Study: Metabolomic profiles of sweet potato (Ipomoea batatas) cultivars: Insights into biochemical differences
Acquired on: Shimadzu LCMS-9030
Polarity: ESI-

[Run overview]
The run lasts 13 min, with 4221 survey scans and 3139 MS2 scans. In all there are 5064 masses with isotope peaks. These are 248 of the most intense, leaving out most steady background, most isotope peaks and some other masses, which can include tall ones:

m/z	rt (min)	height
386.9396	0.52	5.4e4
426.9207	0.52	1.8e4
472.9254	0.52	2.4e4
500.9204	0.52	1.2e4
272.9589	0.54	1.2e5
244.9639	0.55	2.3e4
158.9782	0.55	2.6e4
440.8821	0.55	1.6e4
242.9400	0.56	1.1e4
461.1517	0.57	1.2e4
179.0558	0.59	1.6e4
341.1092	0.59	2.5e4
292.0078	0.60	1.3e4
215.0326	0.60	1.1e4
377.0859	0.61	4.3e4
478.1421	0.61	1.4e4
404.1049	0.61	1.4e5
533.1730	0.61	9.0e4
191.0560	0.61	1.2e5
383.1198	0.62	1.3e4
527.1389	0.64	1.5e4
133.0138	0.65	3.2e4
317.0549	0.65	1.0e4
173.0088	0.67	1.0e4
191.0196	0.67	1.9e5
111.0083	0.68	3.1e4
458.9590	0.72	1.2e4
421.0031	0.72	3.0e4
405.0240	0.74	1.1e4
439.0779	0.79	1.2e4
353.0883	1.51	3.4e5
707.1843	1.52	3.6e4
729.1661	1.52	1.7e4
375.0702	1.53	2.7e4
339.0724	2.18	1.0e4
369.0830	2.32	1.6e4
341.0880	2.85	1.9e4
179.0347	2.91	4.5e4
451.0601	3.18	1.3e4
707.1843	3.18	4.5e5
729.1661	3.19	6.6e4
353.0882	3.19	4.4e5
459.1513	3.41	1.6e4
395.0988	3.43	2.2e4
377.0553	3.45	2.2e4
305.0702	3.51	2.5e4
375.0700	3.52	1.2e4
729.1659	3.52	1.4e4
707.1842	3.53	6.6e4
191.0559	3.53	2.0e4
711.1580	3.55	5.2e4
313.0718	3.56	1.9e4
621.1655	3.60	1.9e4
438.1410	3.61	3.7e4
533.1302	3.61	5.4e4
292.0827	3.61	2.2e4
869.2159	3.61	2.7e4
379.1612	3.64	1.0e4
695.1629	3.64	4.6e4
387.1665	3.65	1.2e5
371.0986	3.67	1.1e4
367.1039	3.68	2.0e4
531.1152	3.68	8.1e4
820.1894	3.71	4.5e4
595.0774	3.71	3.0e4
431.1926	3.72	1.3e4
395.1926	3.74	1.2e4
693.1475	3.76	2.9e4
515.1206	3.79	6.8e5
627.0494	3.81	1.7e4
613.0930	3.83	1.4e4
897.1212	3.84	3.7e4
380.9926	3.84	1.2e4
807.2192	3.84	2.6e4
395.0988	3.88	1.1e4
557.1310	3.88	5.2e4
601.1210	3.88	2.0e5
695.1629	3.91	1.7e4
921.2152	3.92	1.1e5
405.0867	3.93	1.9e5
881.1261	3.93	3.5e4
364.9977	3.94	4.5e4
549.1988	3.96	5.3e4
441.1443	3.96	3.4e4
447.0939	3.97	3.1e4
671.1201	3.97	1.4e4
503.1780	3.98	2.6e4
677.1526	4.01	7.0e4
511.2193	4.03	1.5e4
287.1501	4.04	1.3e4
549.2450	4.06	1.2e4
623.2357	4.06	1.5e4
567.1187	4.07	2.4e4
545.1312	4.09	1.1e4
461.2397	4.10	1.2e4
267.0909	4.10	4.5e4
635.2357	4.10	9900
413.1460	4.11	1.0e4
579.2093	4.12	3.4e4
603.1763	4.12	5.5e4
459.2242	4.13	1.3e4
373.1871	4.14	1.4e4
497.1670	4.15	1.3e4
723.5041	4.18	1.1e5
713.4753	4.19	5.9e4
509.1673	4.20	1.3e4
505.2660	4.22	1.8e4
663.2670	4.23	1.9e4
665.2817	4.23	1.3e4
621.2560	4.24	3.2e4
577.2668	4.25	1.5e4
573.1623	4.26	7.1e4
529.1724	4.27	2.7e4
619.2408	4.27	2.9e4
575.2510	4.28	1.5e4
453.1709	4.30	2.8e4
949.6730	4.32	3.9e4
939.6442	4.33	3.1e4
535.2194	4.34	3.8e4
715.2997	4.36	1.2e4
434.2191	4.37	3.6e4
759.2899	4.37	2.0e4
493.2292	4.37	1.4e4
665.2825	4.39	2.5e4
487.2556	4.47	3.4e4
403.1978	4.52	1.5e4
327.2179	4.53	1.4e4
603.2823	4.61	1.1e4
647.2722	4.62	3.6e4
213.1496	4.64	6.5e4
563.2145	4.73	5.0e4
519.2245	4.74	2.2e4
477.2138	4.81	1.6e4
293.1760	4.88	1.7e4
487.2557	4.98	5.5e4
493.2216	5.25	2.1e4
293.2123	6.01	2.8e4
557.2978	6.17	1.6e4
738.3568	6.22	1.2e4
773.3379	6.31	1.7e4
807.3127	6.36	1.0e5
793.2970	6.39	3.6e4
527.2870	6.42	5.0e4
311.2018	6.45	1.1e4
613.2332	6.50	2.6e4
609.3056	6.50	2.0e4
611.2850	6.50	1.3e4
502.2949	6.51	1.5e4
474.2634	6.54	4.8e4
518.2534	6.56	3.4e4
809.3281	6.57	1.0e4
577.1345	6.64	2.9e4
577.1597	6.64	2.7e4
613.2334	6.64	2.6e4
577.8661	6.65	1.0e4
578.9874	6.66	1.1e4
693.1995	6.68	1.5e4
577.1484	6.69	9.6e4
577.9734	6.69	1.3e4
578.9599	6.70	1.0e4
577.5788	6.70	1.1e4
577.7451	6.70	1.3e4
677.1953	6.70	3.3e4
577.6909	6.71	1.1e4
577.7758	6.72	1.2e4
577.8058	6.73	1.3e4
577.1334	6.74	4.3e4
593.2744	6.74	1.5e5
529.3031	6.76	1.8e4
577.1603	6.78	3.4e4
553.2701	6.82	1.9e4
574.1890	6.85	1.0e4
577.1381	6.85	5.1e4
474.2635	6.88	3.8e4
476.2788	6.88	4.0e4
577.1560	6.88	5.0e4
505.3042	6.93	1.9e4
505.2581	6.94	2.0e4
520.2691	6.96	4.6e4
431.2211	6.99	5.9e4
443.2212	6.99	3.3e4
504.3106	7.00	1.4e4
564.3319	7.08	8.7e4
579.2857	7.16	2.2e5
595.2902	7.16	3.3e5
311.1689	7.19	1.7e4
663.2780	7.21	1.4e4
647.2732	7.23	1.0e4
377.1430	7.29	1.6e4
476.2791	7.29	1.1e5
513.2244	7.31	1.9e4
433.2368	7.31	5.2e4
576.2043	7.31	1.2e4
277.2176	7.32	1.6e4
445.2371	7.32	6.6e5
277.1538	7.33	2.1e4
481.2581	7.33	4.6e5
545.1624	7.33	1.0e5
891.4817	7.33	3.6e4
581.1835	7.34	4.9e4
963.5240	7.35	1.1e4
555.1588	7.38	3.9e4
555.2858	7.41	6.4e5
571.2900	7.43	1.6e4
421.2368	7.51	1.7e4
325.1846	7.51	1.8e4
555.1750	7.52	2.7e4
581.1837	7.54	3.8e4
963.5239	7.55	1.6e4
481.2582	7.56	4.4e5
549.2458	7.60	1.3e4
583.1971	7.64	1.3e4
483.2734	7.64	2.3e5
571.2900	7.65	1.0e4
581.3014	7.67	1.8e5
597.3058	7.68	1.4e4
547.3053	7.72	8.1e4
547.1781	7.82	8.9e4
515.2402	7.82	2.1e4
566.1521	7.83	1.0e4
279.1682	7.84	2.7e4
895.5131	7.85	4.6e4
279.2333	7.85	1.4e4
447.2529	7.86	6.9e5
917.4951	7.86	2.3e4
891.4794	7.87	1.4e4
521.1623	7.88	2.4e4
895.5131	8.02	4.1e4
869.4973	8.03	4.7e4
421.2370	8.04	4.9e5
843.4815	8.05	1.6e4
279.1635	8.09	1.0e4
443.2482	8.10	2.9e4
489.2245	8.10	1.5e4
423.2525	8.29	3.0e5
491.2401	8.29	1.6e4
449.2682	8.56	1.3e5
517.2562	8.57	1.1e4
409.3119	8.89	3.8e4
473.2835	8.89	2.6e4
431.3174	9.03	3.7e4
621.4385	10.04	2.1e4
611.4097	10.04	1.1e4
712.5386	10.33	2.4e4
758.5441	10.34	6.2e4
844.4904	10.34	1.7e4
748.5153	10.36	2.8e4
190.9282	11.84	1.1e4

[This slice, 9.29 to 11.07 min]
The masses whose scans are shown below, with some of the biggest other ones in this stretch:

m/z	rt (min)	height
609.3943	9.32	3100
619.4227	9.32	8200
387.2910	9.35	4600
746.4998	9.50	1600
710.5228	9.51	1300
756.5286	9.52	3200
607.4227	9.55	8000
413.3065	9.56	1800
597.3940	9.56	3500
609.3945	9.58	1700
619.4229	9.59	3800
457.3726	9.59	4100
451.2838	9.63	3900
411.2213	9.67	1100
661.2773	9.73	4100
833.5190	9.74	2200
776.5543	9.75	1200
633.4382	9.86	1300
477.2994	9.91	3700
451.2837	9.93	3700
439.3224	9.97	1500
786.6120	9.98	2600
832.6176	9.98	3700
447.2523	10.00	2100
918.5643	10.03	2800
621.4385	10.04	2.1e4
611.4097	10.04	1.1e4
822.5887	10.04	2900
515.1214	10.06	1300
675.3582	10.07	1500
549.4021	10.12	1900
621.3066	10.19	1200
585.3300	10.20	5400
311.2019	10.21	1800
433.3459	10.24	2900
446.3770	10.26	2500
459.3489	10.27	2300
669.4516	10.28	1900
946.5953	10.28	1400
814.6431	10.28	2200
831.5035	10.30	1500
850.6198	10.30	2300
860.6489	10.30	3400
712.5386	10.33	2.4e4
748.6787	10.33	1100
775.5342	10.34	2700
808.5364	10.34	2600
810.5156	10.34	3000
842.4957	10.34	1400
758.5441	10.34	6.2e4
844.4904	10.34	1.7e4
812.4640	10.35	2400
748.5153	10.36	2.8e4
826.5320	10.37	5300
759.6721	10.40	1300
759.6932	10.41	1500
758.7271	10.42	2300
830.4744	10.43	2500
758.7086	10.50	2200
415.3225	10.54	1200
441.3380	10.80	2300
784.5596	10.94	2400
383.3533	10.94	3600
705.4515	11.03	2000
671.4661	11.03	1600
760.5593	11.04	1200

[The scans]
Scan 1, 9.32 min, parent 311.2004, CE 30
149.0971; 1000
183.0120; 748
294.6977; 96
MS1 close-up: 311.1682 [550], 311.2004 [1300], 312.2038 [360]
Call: Likely formula C21H28O2 ([M-H]-, ion C21H27O2-). (p = 0.78).
Ranked candidates for C21H28O2 [M-H]-: 2-[(3,5-diethyl-2-hydroxyphenyl)methyl]-4,6-diethylphenol, CCc1cc(CC)c(O)c(Cc2cc(CC)cc(CC)c2O)c1 0.10 | Cc1cc(Cc2cc(C)c(C(C)C)cc2O)c(O)cc1C(C)C 0.07 | 2-tert-butyl-6-[(3-tert-butyl-2-hydroxyphenyl)methyl]phenol, CC(C)(C)c1cccc(Cc2cccc(C(C)(C)C)c2O)c1O 0.06 | 4-tert-butyl-2-[(5-tert-butyl-2-hydroxyphenyl)methyl]phenol, CC(C)(C)c1ccc(O)c(Cc2cc(C(C)(C)C)ccc2O)c1 0.06 | other 0.71
Annotated peaks: 149.0971 C10H13O-

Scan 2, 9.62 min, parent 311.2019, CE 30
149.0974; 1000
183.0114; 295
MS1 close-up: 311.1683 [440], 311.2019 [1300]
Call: Likely formula C21H28O2 ([M-H]-, ion C21H27O2-). (p = 0.78). Class: Benzene and substituted derivatives.
Ranked candidates for C21H28O2 [M-H]-: 2-[(3,5-diethyl-2-hydroxyphenyl)methyl]-4,6-diethylphenol, CCc1cc(CC)c(O)c(Cc2cc(CC)cc(CC)c2O)c1 0.10 | Cc1cc(Cc2cc(C)c(C(C)C)cc2O)c(O)cc1C(C)C 0.07 | 2-tert-butyl-6-[(3-tert-butyl-2-hydroxyphenyl)methyl]phenol, CC(C)(C)c1cccc(Cc2cccc(C(C)(C)C)c2O)c1O 0.06 | 4-tert-butyl-2-[(5-tert-butyl-2-hydroxyphenyl)methyl]phenol, CC(C)(C)c1ccc(O)c(Cc2cc(C(C)(C)C)ccc2O)c1 0.06 | other 0.71
Annotated peaks: 149.0974 C10H13O-

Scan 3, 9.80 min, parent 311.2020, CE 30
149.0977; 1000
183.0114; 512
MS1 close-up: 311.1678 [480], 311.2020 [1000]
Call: Likely formula C21H28O2 ([M-H]-, ion C21H27O2-). (p = 0.78).
Ranked candidates for C21H28O2 [M-H]-: 2-[(3,5-diethyl-2-hydroxyphenyl)methyl]-4,6-diethylphenol, CCc1cc(CC)c(O)c(Cc2cc(CC)cc(CC)c2O)c1 0.10 | Cc1cc(Cc2cc(C)c(C(C)C)cc2O)c(O)cc1C(C)C 0.07 | 2-tert-butyl-6-[(3-tert-butyl-2-hydroxyphenyl)methyl]phenol, CC(C)(C)c1cccc(Cc2cccc(C(C)(C)C)c2O)c1O 0.06 | 4-tert-butyl-2-[(5-tert-butyl-2-hydroxyphenyl)methyl]phenol, CC(C)(C)c1ccc(O)c(Cc2cc(C(C)(C)C)ccc2O)c1 0.06 | other 0.71
Annotated peaks: 149.0977 C10H13O-

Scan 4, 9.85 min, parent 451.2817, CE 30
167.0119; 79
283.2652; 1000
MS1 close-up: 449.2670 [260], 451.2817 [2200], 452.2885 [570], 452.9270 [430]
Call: [M-H]- of C22H45O7P; a weak lead is CCCCCCCCCCCCCCCCCC(=O)OCC(O)COP(=O)(O)OC or something close to it. (p = 0.55).
Annotated peaks: 283.2652 C18H35O2- | 167.0119 C4H8O5P-

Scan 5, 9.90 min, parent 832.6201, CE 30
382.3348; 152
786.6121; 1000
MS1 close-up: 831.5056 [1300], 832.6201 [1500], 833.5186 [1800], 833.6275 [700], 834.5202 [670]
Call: Composition C45H86NO12-; not identified further. (p = 1.00).
Annotated peaks: 786.6121 C44H84NO10-

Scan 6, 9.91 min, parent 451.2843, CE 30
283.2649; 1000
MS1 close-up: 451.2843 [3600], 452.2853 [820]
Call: [M-H]- of C22H45O7P; a weak lead is CCCCCCCCCCCCCCCCCC(=O)OCC(O)COP(=O)(O)OC or something close to it. (p = 0.67). Class: Glycerophospholipids. This scan alone may not settle the call.
Annotated peaks: 283.2649 C18H35O2-

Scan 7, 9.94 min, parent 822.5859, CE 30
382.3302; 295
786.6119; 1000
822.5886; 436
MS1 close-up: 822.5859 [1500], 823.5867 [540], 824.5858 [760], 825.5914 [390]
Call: Elutes with scan 5, and the two masses fit one molecule, C44H85NO10, as [M+HCOO]- there and [M+Cl]- here. Tentatively the lipid HexCer 38:1;O4 (C44H85NO10, [M+Cl]-). (p = 0.60).
Annotated peaks: 822.5886 precursor | 786.6119 C44H84NO10- | 382.3302 C23H44NO3-

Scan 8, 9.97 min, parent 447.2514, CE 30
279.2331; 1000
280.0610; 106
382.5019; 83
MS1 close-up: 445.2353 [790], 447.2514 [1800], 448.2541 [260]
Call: [M-H]- of C22H41O7P; a weak lead is CCCCCC=CCC=CCCCCCCCC(=O)OCC(O)COP(=O)(O)OC or something close to it. (p = 0.51). Class: Glycerophospholipids. This scan alone may not settle the call.
Annotated peaks: 279.2331 C18H31O2-

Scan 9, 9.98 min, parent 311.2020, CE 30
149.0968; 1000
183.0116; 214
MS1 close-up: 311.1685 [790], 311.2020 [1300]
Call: Likely formula C21H28O2 ([M-H]-, ion C21H27O2-). (p = 0.78).
Ranked candidates for C21H28O2 [M-H]-: 2-[(3,5-diethyl-2-hydroxyphenyl)methyl]-4,6-diethylphenol, CCc1cc(CC)c(O)c(Cc2cc(CC)cc(CC)c2O)c1 0.10 | Cc1cc(Cc2cc(C)c(C(C)C)cc2O)c(O)cc1C(C)C 0.07 | 2-tert-butyl-6-[(3-tert-butyl-2-hydroxyphenyl)methyl]phenol, CC(C)(C)c1cccc(Cc2cccc(C(C)(C)C)c2O)c1O 0.06 | 4-tert-butyl-2-[(5-tert-butyl-2-hydroxyphenyl)methyl]phenol, CC(C)(C)c1ccc(O)c(Cc2cc(C(C)(C)C)ccc2O)c1 0.06 | other 0.71
Annotated peaks: 149.0968 C10H13O-

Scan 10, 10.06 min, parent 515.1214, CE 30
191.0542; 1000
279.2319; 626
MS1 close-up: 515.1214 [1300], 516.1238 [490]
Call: Composition C25H23O12-; not identified further. This scan alone may not settle the call. Much of the strong signal is not assigned to this ion.

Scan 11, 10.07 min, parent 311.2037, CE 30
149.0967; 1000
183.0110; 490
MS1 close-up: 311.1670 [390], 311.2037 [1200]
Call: Likely formula C21H28O2 ([M-H]-, ion C21H27O2-). (p = 0.78).
Ranked candidates for C21H28O2 [M-H]-: 2-[(3,5-diethyl-2-hydroxyphenyl)methyl]-4,6-diethylphenol, CCc1cc(CC)c(O)c(Cc2cc(CC)cc(CC)c2O)c1 0.10 | Cc1cc(Cc2cc(C)c(C(C)C)cc2O)c(O)cc1C(C)C 0.07 | 2-tert-butyl-6-[(3-tert-butyl-2-hydroxyphenyl)methyl]phenol, CC(C)(C)c1cccc(Cc2cccc(C(C)(C)C)c2O)c1O 0.06 | 4-tert-butyl-2-[(5-tert-butyl-2-hydroxyphenyl)methyl]phenol, CC(C)(C)c1ccc(O)c(Cc2cc(C(C)(C)C)ccc2O)c1 0.06 | other 0.71
Annotated peaks: 149.0967 C10H13O-

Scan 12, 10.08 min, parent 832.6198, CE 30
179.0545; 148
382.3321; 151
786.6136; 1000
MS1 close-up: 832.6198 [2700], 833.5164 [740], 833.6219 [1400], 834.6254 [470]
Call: Comes out with scan 7, and the two masses fit one molecule, C44H85NO10, as [M+Cl]- there and [M+HCOO]- here. That would make the ion C45H86NO12-.

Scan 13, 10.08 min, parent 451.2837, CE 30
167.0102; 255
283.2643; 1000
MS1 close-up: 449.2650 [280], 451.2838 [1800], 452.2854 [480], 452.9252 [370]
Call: Best ion formula, uncertain: C22H44O7P-. (p = 0.70).
Annotated peaks: 283.2643 C18H35O2- | 167.0102 C4H8O5P-

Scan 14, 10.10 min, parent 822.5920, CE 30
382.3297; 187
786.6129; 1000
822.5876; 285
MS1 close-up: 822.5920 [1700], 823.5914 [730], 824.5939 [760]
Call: Appears at about the same time as scan 5, and together they fit one molecule, C44H85NO10, as [M+HCOO]- there and [M+Cl]- here. Tentatively the lipid HexCer 38:1;O4 (C44H85NO10, [M+Cl]-). (p = 0.60).
Annotated peaks: 822.5876 precursor | 786.6129 C44H84NO10-

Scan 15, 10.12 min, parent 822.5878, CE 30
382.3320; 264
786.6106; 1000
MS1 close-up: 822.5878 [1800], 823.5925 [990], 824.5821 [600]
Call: This mass peaks at the same time as that of scan 5, and the two masses fit one molecule, C44H85NO10, as [M+HCOO]- there and [M+Cl]- here. Tentatively the lipid HexCer 38:1;O4 (C44H85NO10, [M+Cl]-). (p = 0.60).
Annotated peaks: 786.6106 C44H84NO10- | 382.3320 C23H44NO3-

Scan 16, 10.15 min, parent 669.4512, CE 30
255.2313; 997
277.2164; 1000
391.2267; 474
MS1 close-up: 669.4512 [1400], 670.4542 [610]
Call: Composition C37H66O8P-; not identified further. (p = 1.00).
Annotated peaks: 391.2267 C19H36O6P- | 277.2164 C18H29O2- | 255.2313 C16H31O2-

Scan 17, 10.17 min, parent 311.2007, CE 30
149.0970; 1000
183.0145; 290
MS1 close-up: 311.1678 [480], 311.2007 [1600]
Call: Likely formula C21H28O2 ([M-H]-, ion C21H27O2-). (p = 0.78).
Ranked candidates for C21H28O2 [M-H]-: 2-[(3,5-diethyl-2-hydroxyphenyl)methyl]-4,6-diethylphenol, CCc1cc(CC)c(O)c(Cc2cc(CC)cc(CC)c2O)c1 0.10 | Cc1cc(Cc2cc(C)c(C(C)C)cc2O)c(O)cc1C(C)C 0.07 | 2-tert-butyl-6-[(3-tert-butyl-2-hydroxyphenyl)methyl]phenol, CC(C)(C)c1cccc(Cc2cccc(C(C)(C)C)c2O)c1O 0.06 | 4-tert-butyl-2-[(5-tert-butyl-2-hydroxyphenyl)methyl]phenol, CC(C)(C)c1ccc(O)c(Cc2cc(C(C)(C)C)ccc2O)c1 0.06 | other 0.71
Annotated peaks: 149.0970 C10H13O-

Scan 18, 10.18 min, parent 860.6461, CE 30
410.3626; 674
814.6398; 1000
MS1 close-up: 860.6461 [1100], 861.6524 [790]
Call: Composition C47H90NO12-; not identified further. (p = 1.00).
Annotated peaks: 814.6398 C46H88NO10- | 410.3626 C25H48NO3-

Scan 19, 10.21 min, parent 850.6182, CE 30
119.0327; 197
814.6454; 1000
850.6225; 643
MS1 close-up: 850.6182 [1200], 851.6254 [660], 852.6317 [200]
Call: Comes out with scan 18, and together they fit one molecule, C46H89NO10, as [M+HCOO]- there and [M+Cl]- here. The ion is then C46H89ClNO10-.

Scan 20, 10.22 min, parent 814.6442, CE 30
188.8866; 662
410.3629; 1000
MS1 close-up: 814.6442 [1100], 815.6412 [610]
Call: Appears at about the same time as scan 18, and the two masses fit one molecule, C46H89NO10, as [M+HCOO]- there and [M-H]- here. Tentatively the lipid HexCer 40:1;O4 (C46H89NO10, [M-H]-). This scan alone may not settle the call. (p = 0.67).
Annotated peaks: 410.3629 C25H48NO3-

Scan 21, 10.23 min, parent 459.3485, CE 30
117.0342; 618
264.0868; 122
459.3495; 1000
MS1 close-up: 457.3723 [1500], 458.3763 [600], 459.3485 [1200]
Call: Best ion formula, uncertain: C29H47O4-. This scan alone may not settle the call. (p = 0.82).
Ranked candidates for C29H48O4 [M-H]-: Eicosanyl caffeate, CCCCCCCCCCCCCCCCCCCCOC(=O)C=Cc1ccc(O)c(O)c1 0.25 | ethyl 3-[4-(2-octyldecoxy)phenyl]-3-oxopropanoate, CCCCCCCCC(CCCCCCCC)COc1ccc(C(=O)CC(=O)OCC)cc1 0.04 | other 0.71
Annotated peaks: 459.3495 precursor | 117.0342 C8H5O-

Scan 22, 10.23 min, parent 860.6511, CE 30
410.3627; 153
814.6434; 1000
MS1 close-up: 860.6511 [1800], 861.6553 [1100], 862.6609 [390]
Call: Elutes with scan 20, and together they fit one molecule, C46H89NO10, as [M-H]- there and [M+HCOO]- here. The ion is then C47H90NO12-.
Annotated peaks: 814.6434 C46H88NO10- | 410.3627 C25H48NO3-

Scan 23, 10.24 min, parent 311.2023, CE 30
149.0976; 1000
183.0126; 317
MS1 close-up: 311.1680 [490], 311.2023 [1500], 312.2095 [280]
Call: Likely formula C21H28O2 ([M-H]-, ion C21H27O2-). (p = 0.78).
Ranked candidates for C21H28O2 [M-H]-: 2-[(3,5-diethyl-2-hydroxyphenyl)methyl]-4,6-diethylphenol, CCc1cc(CC)c(O)c(Cc2cc(CC)cc(CC)c2O)c1 0.10 | Cc1cc(Cc2cc(C)c(C(C)C)cc2O)c(O)cc1C(C)C 0.07 | 2-tert-butyl-6-[(3-tert-butyl-2-hydroxyphenyl)methyl]phenol, CC(C)(C)c1cccc(Cc2cccc(C(C)(C)C)c2O)c1O 0.06 | 4-tert-butyl-2-[(5-tert-butyl-2-hydroxyphenyl)methyl]phenol, CC(C)(C)c1ccc(O)c(Cc2cc(C(C)(C)C)ccc2O)c1 0.06 | other 0.71
Annotated peaks: 149.0976 C10H13O-

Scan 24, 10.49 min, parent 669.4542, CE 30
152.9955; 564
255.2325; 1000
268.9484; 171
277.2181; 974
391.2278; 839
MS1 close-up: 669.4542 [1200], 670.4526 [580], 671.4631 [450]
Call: [M-H]- of PA 16:0_18:3, C37H67O8P (rule-based lipid annotation).
Annotated peaks: 277.2181 C18H29O2- | 255.2325 C16H31O2- | 152.9955 C3H6O5P-

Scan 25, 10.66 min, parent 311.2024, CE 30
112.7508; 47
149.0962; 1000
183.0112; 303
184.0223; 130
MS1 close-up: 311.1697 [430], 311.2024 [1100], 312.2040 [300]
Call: Likely formula C21H28O2 ([M-H]-, ion C21H27O2-). (p = 1.00).
Ranked candidates for C21H28O2 [M-H]-: 4-tert-butyl-2-[(5-tert-butyl-2-hydroxyphenyl)methyl]phenol, CC(C)(C)c1ccc(O)c(Cc2cc(C(C)(C)C)ccc2O)c1 0.11 | Cc1ccc(C(C)C)c(O)c1Cc1c(C)ccc(C(C)C)c1O 0.09 | 2-tert-butyl-6-[(3-tert-butyl-2-hydroxyphenyl)methyl]phenol, CC(C)(C)c1cccc(Cc2cccc(C(C)(C)C)c2O)c1O 0.05 | 4-butan-2-yl-2-[(5-butan-2-yl-2-hydroxyphenyl)methyl]phenol, CCC(C)c1ccc(O)c(Cc2cc(C(C)CC)ccc2O)c1 0.04 | Cc1cc(Cc2cc(C)c(C(C)C)cc2O)c(O)cc1C(C)C 0.03 | other 0.68
Annotated peaks: 149.0962 C10H13O-

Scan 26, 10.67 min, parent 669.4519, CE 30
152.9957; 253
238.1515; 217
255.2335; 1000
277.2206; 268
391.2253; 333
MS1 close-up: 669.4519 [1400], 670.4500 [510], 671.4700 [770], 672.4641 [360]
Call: Composition C37H66O8P-; not identified further. (p = 1.00). Class: Glycerophospholipids.
Annotated peaks: 391.2253 C19H36O6P- | 255.2335 C16H31O2- | 152.9957 C3H6O5P-

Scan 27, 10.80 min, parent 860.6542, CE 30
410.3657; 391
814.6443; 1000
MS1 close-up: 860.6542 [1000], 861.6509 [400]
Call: This mass peaks at the same time as that of scan 20, and together they fit one molecule, C46H89NO10, as [M-H]- there and [M+HCOO]- here. So this ion is probably C47H90NO12-.
Annotated peaks: 814.6443 C46H88NO10- | 410.3657 C25H48NO3-

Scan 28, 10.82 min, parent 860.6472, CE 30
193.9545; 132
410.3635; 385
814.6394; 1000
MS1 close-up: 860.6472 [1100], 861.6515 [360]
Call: This mass peaks at the same time as that of scan 20, and together they fit one molecule, C46H89NO10, as [M-H]- there and [M+HCOO]- here. That would make the ion C47H90NO12-.
Annotated peaks: 814.6394 C46H88NO10- | 410.3635 C25H48NO3-

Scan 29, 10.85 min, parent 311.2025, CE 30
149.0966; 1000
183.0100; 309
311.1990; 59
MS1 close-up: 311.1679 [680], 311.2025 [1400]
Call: Likely formula C21H28O2 ([M-H]-, ion C21H27O2-). (p = 0.78). Class: Benzene and substituted derivatives.
Ranked candidates for C21H28O2 [M-H]-: 2-[(3,5-diethyl-2-hydroxyphenyl)methyl]-4,6-diethylphenol, CCc1cc(CC)c(O)c(Cc2cc(CC)cc(CC)c2O)c1 0.10 | Cc1cc(Cc2cc(C)c(C(C)C)cc2O)c(O)cc1C(C)C 0.07 | 2-tert-butyl-6-[(3-tert-butyl-2-hydroxyphenyl)methyl]phenol, CC(C)(C)c1cccc(Cc2cccc(C(C)(C)C)c2O)c1O 0.06 | 4-tert-butyl-2-[(5-tert-butyl-2-hydroxyphenyl)methyl]phenol, CC(C)(C)c1ccc(O)c(Cc2cc(C(C)(C)C)ccc2O)c1 0.06 | other 0.71
Annotated peaks: 311.1990 precursor | 149.0966 C10H13O-

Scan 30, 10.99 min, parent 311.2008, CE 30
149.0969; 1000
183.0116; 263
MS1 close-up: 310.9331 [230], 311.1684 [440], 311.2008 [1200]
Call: Likely formula C21H28O2 ([M-H]-, ion C21H27O2-). (p = 0.78).
Ranked candidates for C21H28O2 [M-H]-: 2-[(3,5-diethyl-2-hydroxyphenyl)methyl]-4,6-diethylphenol, CCc1cc(CC)c(O)c(Cc2cc(CC)cc(CC)c2O)c1 0.10 | Cc1cc(Cc2cc(C)c(C(C)C)cc2O)c(O)cc1C(C)C 0.07 | 2-tert-butyl-6-[(3-tert-butyl-2-hydroxyphenyl)methyl]phenol, CC(C)(C)c1cccc(Cc2cccc(C(C)(C)C)c2O)c1O 0.06 | 4-tert-butyl-2-[(5-tert-butyl-2-hydroxyphenyl)methyl]phenol, CC(C)(C)c1ccc(O)c(Cc2cc(C(C)(C)C)ccc2O)c1 0.06 | other 0.71
Annotated peaks: 149.0969 C10H13O-

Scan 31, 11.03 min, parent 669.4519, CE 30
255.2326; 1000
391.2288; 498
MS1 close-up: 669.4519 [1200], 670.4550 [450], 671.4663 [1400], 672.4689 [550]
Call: Likely formula C37H67O8P ([M-H]-, ion C37H66O8P-). (p = 0.83). Class: Glycerophospholipids.
Annotated peaks: 255.2326 C16H31O2-

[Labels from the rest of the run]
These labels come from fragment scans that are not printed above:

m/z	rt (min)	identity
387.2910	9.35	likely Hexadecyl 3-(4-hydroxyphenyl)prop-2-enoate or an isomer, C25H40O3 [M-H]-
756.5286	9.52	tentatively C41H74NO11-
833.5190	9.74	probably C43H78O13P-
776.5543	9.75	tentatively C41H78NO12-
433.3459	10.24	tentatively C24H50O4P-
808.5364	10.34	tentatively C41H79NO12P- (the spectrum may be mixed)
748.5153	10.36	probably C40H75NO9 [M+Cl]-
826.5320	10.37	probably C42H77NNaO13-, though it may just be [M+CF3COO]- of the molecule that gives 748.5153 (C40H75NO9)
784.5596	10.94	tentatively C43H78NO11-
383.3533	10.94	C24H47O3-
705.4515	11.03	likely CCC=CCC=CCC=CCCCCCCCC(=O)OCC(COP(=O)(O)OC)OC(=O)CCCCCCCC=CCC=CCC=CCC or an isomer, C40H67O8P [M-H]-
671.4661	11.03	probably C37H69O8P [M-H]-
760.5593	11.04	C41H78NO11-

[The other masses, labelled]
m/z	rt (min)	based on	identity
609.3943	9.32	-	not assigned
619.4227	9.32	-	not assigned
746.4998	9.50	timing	probably [M+Cl]- of the molecule that gives 756.5286 (tentatively C40H73NO9)
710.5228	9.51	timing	probably [M-H]- of the molecule that gives 756.5286 (tentatively C40H73NO9)
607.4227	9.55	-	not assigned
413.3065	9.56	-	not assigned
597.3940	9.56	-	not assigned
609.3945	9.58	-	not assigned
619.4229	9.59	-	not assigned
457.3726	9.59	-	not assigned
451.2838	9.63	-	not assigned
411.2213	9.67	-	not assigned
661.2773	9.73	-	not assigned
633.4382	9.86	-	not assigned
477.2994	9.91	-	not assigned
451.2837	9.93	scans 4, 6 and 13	tentatively CCCCCCCCCCCCCCCCCC(=O)OCC(O)COP(=O)(O)OC or an isomer, C22H45O7P [M-H]-
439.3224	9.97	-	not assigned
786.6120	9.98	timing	probably [M-H]- of the molecule that gives 822.5887 (tentatively HexCer 38:1;O4)
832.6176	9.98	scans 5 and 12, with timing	probably [M+HCOO]- of the molecule that gives 822.5887 (tentatively HexCer 38:1;O4)
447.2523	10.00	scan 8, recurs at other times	tentatively CCCCCC=CCC=CCCCCCCCC(=O)OCC(O)COP(=O)(O)OC or an isomer, C22H41O7P [M-H]- (perhaps background, or a peak's tail)
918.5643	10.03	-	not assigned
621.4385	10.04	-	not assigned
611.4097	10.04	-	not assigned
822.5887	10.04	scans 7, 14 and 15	tentatively HexCer 38:1;O4, C44H85NO10 [M+Cl]-
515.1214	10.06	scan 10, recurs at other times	probably C25H23O12- (the spectrum may be mixed) (perhaps background, or a peak's tail)
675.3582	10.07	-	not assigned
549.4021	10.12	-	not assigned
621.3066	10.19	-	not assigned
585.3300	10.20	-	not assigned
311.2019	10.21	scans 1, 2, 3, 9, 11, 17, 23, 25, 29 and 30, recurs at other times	probably C21H28O2 [M-H]- (perhaps background, or a peak's tail)
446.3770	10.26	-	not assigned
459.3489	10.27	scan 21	tentatively C29H47O4-
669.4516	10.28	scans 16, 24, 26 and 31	PA 16:0_18:3, C37H67O8P [M-H]-
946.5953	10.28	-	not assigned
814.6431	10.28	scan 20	tentatively HexCer 40:1;O4, C46H89NO10 [M-H]-
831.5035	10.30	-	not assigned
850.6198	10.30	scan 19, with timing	probably [M+Cl]- of the molecule that gives 814.6431 (tentatively HexCer 40:1;O4)
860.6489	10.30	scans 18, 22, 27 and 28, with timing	probably [M+HCOO]- of the molecule that gives 814.6431 (tentatively HexCer 40:1;O4)
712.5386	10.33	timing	probably [M-H]- of the molecule that gives 748.5153 (C40H75NO9)
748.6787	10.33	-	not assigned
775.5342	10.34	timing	probably [M+NO3]- of the molecule that gives 748.5153 (C40H75NO9)
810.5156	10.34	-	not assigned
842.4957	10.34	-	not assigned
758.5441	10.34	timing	probably [M+HCOO]- of the molecule that gives 748.5153 (C40H75NO9)
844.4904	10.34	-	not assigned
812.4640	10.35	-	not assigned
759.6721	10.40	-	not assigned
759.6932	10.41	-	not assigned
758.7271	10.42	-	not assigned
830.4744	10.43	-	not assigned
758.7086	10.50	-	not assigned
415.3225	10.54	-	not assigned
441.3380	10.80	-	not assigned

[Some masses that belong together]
- At 9.52 min, 3 masses probably come from one molecule, C40H73NO9: 756.5286 [M+HCOO]-, 710.5228 [M-H]- and 746.4998 [M+Cl]-.
- At 10.04 min, 3 masses probably come from one molecule, tentatively HexCer 38:1;O4 (C44H85NO10): 822.5887 [M+Cl]-, 786.6120 [M-H]- and 832.6176 [M+HCOO]-.
- At 10.28 min, 3 masses probably come from one molecule, tentatively HexCer 40:1;O4 (C46H89NO10): 814.6431 [M-H]-, 860.6489 [M+HCOO]- and 850.6198 [M+Cl]-.
- At 10.36 min, 4 masses probably come from one molecule, C40H75NO9: 748.5153 [M+Cl]-, 712.5386 [M-H]-, 758.5441 [M+HCOO]- and 775.5342 [M+NO3]-.